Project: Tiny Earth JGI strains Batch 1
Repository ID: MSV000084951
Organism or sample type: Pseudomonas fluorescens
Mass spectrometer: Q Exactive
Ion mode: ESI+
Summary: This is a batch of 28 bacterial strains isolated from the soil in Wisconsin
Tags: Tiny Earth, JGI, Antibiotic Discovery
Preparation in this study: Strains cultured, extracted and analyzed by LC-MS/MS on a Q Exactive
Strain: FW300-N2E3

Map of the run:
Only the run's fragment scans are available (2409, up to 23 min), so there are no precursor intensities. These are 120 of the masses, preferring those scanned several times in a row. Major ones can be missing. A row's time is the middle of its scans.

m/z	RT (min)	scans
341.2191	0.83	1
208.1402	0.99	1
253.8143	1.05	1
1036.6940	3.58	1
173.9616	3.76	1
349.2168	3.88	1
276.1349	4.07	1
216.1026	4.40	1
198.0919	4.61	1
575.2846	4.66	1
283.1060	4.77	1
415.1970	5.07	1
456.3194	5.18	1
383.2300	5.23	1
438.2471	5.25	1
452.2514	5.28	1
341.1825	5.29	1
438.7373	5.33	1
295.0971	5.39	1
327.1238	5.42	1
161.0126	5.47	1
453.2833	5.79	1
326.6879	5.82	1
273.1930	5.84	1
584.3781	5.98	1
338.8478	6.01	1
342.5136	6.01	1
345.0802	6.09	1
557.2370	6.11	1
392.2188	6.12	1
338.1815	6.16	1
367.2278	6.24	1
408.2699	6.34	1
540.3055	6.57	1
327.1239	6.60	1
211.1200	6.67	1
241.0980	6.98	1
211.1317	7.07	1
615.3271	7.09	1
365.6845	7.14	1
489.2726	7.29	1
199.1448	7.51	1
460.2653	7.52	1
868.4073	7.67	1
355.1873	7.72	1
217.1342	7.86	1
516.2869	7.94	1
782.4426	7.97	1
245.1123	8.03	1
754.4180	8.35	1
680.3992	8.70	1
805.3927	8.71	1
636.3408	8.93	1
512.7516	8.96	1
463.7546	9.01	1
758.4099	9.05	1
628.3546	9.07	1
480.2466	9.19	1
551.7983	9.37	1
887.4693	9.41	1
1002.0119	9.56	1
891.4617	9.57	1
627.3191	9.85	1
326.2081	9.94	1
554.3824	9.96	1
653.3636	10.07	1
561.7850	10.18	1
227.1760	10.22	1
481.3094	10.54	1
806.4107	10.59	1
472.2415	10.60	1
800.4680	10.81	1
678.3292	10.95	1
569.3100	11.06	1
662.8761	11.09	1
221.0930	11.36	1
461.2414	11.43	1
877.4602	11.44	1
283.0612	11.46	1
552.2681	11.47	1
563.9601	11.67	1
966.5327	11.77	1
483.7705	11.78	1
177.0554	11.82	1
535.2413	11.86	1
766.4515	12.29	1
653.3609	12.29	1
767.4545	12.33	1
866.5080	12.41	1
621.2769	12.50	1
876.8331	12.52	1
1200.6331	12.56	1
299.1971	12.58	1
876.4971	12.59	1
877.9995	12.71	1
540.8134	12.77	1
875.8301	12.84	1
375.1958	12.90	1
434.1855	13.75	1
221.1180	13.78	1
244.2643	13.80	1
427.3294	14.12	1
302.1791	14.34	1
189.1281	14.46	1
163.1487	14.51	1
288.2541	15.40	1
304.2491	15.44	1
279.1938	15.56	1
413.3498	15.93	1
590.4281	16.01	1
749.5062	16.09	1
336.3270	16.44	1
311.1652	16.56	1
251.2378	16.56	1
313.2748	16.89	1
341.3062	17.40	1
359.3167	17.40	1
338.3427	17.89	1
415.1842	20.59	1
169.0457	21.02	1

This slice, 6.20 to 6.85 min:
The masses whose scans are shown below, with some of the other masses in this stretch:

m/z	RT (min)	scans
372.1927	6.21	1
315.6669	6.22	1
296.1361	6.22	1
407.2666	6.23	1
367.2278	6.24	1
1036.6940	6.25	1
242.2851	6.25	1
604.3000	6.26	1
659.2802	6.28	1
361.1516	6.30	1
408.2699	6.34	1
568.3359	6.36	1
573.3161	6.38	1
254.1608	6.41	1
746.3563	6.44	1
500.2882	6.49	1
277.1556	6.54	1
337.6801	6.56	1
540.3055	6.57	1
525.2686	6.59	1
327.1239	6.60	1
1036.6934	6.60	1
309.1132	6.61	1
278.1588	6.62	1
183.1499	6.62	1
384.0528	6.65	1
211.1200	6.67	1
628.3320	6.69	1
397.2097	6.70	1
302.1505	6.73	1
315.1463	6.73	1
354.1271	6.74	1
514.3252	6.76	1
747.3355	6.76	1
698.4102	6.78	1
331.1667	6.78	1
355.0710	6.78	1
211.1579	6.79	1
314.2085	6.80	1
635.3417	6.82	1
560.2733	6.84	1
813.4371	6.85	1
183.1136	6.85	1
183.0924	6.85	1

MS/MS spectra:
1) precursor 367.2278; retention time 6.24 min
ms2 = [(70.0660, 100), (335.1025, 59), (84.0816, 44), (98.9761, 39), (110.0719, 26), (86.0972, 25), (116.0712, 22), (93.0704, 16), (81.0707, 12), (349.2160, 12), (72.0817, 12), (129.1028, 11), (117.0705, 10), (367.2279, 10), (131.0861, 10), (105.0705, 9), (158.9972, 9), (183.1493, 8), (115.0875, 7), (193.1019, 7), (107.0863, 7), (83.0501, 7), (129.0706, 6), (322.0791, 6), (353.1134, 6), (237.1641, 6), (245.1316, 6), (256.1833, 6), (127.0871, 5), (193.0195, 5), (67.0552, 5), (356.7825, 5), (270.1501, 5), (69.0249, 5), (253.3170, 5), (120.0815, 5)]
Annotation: Low-mass fragments fit 131.0861 C10H11+, 129.1028 C6H13N2O+, 129.0706 C10H9+, 127.0871 C6H11N2O+, 117.0705 C9H9+, 116.0712 C5H10NO2+, 115.0875 C5H11N2O+, 110.0719 C5H8N3+, 107.0863 C8H11+, 105.0705 C8H9+, 93.0704 C7H9+, 86.0972 C5H12N+, 84.0816 C5H10N+. Often a marker: 110.0719 (histidine immonium), 86.0972 (leucine or isoleucine immonium), 84.0816 (lysine or pipecolate immonium); isomers are possible.

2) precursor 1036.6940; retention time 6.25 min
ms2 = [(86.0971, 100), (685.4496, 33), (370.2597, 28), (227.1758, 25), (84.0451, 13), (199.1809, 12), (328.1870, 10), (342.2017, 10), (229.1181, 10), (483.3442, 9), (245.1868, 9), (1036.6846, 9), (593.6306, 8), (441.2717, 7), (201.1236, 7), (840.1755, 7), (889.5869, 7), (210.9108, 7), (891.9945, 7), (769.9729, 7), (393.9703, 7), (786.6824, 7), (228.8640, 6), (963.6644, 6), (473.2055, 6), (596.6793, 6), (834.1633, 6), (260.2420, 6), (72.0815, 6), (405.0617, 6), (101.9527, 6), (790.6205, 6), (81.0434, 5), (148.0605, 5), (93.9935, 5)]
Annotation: Likely formula C53H93N7O13 ([M+H]+, ion C53H94N7O13+). Class: Peptidomimetics.
Assigned peaks:
72.0815 = C4H10N+
84.0451 = C4H6NO+
86.0971 = C5H12N+
93.9935 = C4NO2+
148.0605 = C5H10NO4+
199.1809 = C11H23N2O+
201.1236 = C9H17N2O3+
227.1758 = C12H23N2O2+
245.1868 = C12H25N2O3+
370.2597 = C20H36NO5+
405.0617 = C22H13O8+
473.2055 = C23H29N4O7+
483.3442 = C26H47N2O6+
685.4496 = C32H65N2O13+
889.5869 = C43H81N6O13+ loss of C10H13N
963.6644 = C52H91N4O12+ loss of CH3N3O
1036.6846 = C53H94N7O13+ precursor

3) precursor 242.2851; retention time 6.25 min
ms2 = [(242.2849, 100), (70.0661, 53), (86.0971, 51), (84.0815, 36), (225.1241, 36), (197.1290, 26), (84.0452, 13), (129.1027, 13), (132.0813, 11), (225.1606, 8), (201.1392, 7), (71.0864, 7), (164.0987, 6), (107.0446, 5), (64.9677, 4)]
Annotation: Best ion formula, uncertain: C16H36N+.

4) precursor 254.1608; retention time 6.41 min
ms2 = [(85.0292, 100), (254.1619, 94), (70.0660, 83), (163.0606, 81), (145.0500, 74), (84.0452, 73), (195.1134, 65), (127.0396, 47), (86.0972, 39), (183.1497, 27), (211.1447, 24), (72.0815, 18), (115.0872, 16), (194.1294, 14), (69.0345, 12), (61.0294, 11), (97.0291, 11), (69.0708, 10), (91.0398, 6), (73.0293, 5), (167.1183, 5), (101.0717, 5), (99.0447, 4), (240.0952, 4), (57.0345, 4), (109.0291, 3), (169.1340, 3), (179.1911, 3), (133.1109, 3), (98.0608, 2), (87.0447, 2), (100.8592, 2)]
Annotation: Composition C10H24NO6+; not identified further.
Assigned peaks:
61.0294 = C2H5O2+ loss of C8H19NO4
69.0345 = C4H5O+
69.0708 = C5H9+
73.0293 = C3H5O2+
85.0292 = C4H5O2+
91.0398 = C3H7O3+ loss of C7H17NO3
97.0291 = C5H5O2+
99.0447 = C5H7O2+
127.0396 = C6H7O3+
254.1619 = C10H24NO6+ precursor

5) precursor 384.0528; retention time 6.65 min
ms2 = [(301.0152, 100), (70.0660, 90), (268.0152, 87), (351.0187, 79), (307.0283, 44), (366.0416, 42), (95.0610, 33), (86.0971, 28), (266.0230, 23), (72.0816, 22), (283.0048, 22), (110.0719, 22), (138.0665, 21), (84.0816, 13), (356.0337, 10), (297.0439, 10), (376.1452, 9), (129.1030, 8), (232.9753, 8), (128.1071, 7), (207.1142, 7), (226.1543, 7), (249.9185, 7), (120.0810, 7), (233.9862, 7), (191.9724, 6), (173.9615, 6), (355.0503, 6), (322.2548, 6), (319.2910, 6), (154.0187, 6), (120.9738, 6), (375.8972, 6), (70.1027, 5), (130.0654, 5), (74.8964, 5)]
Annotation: Losses from the precursor: H2O to 366.0416. Low-mass fragments fit 138.0665 C6H8N3O+, 130.0654 C9H8N+, 129.1030 C6H13N2O+, 128.1071 C7H14NO+, 120.0810 C8H10N+, 110.0719 C5H8N3+, 95.0610 C5H7N2+, 86.0971 C5H12N+, 84.0816 C5H10N+. Often a marker: 110.0719 (histidine immonium), 86.0971 (leucine or isoleucine immonium); isomers are possible.

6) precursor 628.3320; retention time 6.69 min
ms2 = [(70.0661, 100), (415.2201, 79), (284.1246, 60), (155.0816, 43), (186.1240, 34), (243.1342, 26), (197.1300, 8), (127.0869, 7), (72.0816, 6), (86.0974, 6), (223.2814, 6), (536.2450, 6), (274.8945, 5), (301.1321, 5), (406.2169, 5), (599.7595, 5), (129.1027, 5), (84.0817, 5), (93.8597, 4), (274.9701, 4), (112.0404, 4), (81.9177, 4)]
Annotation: Likely formula C27H45N7O10 ([M+H]+, ion C27H46N7O10+). Class: Carboxylic acids and derivatives.
Assigned peaks:
70.0661 = C4H8N+
72.0816 = C4H10N+
84.0817 = C5H10N+
86.0974 = C5H12N+
112.0404 = C5H6NO2+
127.0869 = C6H11N2O+
129.1027 = C6H13N2O+
155.0816 = C7H11N2O2+
186.1240 = C8H16N3O2+
197.1300 = C10H17N2O2+
243.1342 = C11H19N2O4+
284.1246 = C12H18N3O5+
406.2169 = C12H32N5O10+
415.2201 = C18H31N4O7+

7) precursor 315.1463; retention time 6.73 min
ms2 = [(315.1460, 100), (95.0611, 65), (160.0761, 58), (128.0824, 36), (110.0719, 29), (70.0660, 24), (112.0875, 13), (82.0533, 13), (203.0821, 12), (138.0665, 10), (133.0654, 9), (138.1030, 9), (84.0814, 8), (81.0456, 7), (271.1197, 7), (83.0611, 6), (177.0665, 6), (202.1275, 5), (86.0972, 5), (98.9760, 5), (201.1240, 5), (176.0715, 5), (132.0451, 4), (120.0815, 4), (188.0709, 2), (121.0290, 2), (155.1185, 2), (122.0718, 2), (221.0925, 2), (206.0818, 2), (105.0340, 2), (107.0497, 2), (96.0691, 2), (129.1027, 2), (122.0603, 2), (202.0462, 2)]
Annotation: Best formula C16H18N4O3 as [M+H]+; not identified further.
Assigned peaks:
70.0660 = C4H8N+
81.0456 = C4H5N2+
83.0611 = C4H7N2+
84.0814 = C5H10N+
86.0972 = C5H12N+
95.0611 = C5H7N2+
110.0719 = C5H8N3+
112.0875 = C5H10N3+
120.0815 = C8H10N+ loss of C8H9N3O3
128.0824 = C5H10N3O+ loss of C11H9NO2
132.0451 = C8H6NO+ loss of C8H13N3O2
133.0654 = C9H9O+ loss of C7H10N4O2
138.0665 = C6H8N3O+ loss of C10H11NO2
138.1030 = C7H12N3+ loss of C9H7NO3
160.0761 = C10H10NO+ loss of C6H9N3O2
176.0715 = C10H10NO2+ loss of C6H9N3O
177.0665 = C9H9N2O2+ loss of C7H10N2O
203.0821 = C11H11N2O2+ loss of C5H8N2O
271.1197 = C14H15N4O2+ loss of C2H4O
315.1460 = C16H19N4O3+ precursor

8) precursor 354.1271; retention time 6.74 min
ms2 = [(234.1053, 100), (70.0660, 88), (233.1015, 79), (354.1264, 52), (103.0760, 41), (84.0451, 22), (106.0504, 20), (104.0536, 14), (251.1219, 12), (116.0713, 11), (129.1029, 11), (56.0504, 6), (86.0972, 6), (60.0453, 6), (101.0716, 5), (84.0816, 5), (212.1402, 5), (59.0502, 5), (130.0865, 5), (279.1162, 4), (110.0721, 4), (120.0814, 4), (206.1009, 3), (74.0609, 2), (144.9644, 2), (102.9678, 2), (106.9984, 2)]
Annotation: Low-mass fragments fit 129.1029 C6H13N2O+, 116.0713 C5H10NO2+, 106.0504 C3H8NO3+, 103.0760 C5H11O2+, 101.0716 C4H9N2O+, 86.0972 C5H12N+, 84.0451 C4H6NO+. Often a marker: 84.0451 (glutamate or glutamine fragment); isomers are possible.

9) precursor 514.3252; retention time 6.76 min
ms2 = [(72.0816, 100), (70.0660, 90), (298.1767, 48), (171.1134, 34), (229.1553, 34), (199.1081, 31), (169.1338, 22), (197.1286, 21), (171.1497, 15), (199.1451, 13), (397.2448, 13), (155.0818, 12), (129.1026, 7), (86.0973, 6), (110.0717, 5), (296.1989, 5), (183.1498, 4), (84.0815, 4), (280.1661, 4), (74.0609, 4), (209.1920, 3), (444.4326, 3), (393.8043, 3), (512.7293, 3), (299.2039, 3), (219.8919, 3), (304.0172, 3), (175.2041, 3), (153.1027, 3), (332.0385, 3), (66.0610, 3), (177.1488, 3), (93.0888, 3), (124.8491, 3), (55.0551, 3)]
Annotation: Likely formula C24H43N5O7 ([M+H]+, ion C24H44N5O7+).
Assigned peaks:
70.0660 = C4H8N+
72.0816 = C4H10N+
84.0815 = C5H10N+
86.0973 = C5H12N+
110.0717 = C5H8N3+
129.1026 = C6H13N2O+
155.0818 = C7H11N2O2+
169.1338 = C9H17N2O+
171.1134 = C8H15N2O2+
171.1497 = C9H19N2O+
183.1498 = C10H19N2O+
197.1286 = C10H17N2O2+
199.1081 = C9H15N2O3+
199.1451 = C10H19N2O2+
229.1553 = C11H21N2O3+
296.1989 = C15H26N3O3+
298.1767 = C14H24N3O4+
Chance of each structure for C24H43N5O7 [M+H]+:
CC(C)C(NC(=O)C(NC(=O)C(NC(=O)C1CCCN1C(=O)C(N)C(C)O)C(C)C)C(C)C)C(=O)O (in silico) 0.22
none of these 0.78

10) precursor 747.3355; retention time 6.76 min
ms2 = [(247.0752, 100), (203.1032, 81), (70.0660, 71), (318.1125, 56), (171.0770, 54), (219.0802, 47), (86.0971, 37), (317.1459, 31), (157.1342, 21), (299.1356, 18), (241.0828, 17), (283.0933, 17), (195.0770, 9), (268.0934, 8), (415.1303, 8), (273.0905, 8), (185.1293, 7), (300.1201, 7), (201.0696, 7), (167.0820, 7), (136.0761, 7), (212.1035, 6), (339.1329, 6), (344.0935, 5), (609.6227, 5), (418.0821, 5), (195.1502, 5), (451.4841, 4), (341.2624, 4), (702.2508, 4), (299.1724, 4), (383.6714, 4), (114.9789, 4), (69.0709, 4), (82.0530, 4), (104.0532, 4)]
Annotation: Likely formula C30H50N8O12S ([M+H]+, ion C30H51N8O12S+). This scan alone may not settle the call.
Assigned peaks:
69.0709 = C5H9+
70.0660 = C4H8N+
86.0971 = C5H12N+
136.0761 = C8H10NO+
157.1342 = C8H17N2O+
171.0770 = C7H11N2O3+
185.1293 = C9H17N2O2+
195.1502 = C11H19N2O+
201.0696 = C8H13N2O2S+
203.1032 = C8H15N2O4+
212.1035 = C9H14N3O3+
219.0802 = C8H15N2O3S+
268.0934 = C11H14N3O5+
299.1724 = C13H23N4O4+
300.1201 = C12H18N3O6+
318.1125 = C12H20N3O5S+
339.1329 = C15H15N8O2+
415.1303 = C16H23N4O7S+
418.0821 = C16H20NO10S+

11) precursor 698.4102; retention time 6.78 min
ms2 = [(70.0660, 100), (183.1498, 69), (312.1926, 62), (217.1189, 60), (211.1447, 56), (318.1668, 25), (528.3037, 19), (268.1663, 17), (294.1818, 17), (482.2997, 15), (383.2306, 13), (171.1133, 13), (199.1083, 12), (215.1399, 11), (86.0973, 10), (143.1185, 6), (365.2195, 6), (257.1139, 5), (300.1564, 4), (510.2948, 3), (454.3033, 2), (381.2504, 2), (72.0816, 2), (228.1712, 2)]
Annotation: Likely formula C32H55N7O10 ([M+H]+, ion C32H56N7O10+).
Assigned peaks:
70.0660 = C4H8N+
86.0973 = C5H12N+
143.1185 = C7H15N2O+
171.1133 = C8H15N2O2+
183.1498 = C10H19N2O+
199.1083 = C9H15N2O3+
211.1447 = C11H19N2O2+
215.1399 = C10H19N2O3+
217.1189 = C9H17N2O4+
257.1139 = C11H17N2O5+
268.1663 = C13H22N3O3+
294.1818 = C15H24N3O3+
300.1564 = C13H22N3O5+
312.1926 = C15H26N3O4+
318.1668 = C13H24N3O6+
383.2306 = C18H31N4O5+
482.2997 = C23H40N5O6+
528.3037 = C24H42N5O8+ loss of C8H14N2O2

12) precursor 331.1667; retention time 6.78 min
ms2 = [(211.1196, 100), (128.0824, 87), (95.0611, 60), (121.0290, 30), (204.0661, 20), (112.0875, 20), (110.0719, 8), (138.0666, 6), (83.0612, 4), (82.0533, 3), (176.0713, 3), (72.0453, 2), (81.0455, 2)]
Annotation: Low-mass fragments fit 138.0666 C6H8N3O+, 128.0824 C5H10N3O+, 112.0875 C5H10N3+, 110.0719 C5H8N3+, 95.0611 C5H7N2+.

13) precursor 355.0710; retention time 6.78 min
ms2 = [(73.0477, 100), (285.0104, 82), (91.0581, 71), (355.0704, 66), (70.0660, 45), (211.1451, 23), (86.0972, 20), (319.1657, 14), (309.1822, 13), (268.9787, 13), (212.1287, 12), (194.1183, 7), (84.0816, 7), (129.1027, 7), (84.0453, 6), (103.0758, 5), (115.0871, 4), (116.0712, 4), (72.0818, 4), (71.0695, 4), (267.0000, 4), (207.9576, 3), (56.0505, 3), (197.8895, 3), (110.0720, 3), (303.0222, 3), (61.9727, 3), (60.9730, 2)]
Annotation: Reads as siloxane background ion.

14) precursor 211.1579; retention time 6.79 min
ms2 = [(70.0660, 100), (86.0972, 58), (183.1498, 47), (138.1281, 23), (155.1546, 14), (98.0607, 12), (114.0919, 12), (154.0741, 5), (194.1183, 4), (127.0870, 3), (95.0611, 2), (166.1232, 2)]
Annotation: Low-mass fragments fit 138.1281 C9H16N+, 98.0607 C5H8NO+, 86.0972 C5H12N+. Often a marker: 86.0972 (leucine or isoleucine immonium); isomers are possible.

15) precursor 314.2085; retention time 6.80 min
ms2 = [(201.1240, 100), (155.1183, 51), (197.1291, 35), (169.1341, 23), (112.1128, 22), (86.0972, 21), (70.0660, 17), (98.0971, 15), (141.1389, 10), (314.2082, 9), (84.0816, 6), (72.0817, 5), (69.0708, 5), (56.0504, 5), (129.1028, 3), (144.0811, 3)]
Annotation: Likely formula C15H27N3O4 ([M+H]+, ion C15H28N3O4+). Class: Carboxylic acids and derivatives.
Assigned peaks:
56.0504 = C3H6N+
69.0708 = C5H9+
70.0660 = C4H8N+
72.0817 = C4H10N+
84.0816 = C5H10N+
86.0972 = C5H12N+
98.0971 = C6H12N+
112.1128 = C7H14N+
141.1389 = C8H17N2+ loss of C7H11NO4
155.1183 = C8H15N2O+ loss of C7H13NO3
169.1341 = C9H17N2O+ loss of C6H11NO3
197.1291 = C10H17N2O2+ loss of C5H11NO2
201.1240 = C9H17N2O3+ loss of C6H11NO
314.2082 = C15H28N3O4+ precursor

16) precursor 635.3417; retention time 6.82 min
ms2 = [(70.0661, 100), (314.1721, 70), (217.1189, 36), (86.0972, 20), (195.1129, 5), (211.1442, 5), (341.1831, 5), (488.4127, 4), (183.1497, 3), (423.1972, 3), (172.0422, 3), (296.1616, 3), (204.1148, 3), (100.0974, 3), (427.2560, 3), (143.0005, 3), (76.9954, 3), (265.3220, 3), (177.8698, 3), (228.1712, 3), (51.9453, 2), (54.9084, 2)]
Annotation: Likely formula C30H46N6O9 ([M+H]+, ion C30H47N6O9+).
Assigned peaks:
70.0661 = C4H8N+
86.0972 = C5H12N+
195.1129 = C10H15N2O2+
211.1442 = C11H19N2O2+
217.1189 = C9H17N2O4+
314.1721 = C14H24N3O5+
341.1831 = C15H25N4O5+
Chance of each structure for C30H46N6O9 [M+H]+:
CC(C)CC(NC(=O)C1CCCN1C(=O)C1CCC(=O)N1)C(=O)N1CCCC1C(=O)N1CCCC1C(=O)NC(C(=O)O)C(C)O (in silico) 0.12
none of these 0.88

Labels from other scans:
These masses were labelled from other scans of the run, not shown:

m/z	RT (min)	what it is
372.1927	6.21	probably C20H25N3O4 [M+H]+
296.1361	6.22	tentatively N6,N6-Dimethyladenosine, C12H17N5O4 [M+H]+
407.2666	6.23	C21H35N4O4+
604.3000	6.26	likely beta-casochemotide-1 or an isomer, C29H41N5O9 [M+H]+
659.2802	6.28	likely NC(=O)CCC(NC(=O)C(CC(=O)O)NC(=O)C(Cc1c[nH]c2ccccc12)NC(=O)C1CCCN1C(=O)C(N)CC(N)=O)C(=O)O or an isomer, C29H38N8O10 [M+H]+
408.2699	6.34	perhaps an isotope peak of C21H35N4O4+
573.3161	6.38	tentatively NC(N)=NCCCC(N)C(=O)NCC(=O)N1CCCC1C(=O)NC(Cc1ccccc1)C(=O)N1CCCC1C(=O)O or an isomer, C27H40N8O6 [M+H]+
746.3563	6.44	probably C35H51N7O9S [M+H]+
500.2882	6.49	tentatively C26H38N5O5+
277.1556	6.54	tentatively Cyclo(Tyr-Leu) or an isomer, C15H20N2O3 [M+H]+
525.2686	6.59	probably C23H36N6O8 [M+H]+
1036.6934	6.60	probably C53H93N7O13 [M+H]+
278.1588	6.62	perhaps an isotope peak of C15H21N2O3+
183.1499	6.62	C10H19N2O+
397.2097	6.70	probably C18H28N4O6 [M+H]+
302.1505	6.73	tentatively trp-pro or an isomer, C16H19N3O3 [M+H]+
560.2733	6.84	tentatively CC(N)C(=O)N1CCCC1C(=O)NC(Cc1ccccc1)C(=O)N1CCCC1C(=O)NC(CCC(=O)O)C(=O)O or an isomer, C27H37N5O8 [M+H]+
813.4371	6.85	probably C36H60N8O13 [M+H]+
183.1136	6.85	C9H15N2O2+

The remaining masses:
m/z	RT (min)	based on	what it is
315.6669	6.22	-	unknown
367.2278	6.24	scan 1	unknown
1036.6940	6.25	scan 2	probably C53H93N7O13 [M+H]+
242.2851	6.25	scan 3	tentatively C16H36N+
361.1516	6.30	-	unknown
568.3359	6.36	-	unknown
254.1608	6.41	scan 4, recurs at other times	C10H24NO6+ (perhaps background, or a peak's tail)
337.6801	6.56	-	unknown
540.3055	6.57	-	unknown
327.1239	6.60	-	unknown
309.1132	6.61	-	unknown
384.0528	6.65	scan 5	unknown
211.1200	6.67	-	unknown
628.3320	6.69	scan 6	probably C27H45N7O10 [M+H]+
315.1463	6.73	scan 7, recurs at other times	probably C16H18N4O3 [M+H]+ (perhaps background, or a peak's tail)
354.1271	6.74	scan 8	unknown
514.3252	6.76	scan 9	probably C24H43N5O7 [M+H]+
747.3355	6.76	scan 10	probably C30H50N8O12S [M+H]+
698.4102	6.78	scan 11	probably C32H55N7O10 [M+H]+
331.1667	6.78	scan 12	unknown
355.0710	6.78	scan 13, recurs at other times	probably a siloxane background ion (perhaps background, or a peak's tail)
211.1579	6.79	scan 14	unknown
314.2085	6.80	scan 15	probably C15H27N3O4 [M+H]+
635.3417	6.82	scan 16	probably C30H46N6O9 [M+H]+
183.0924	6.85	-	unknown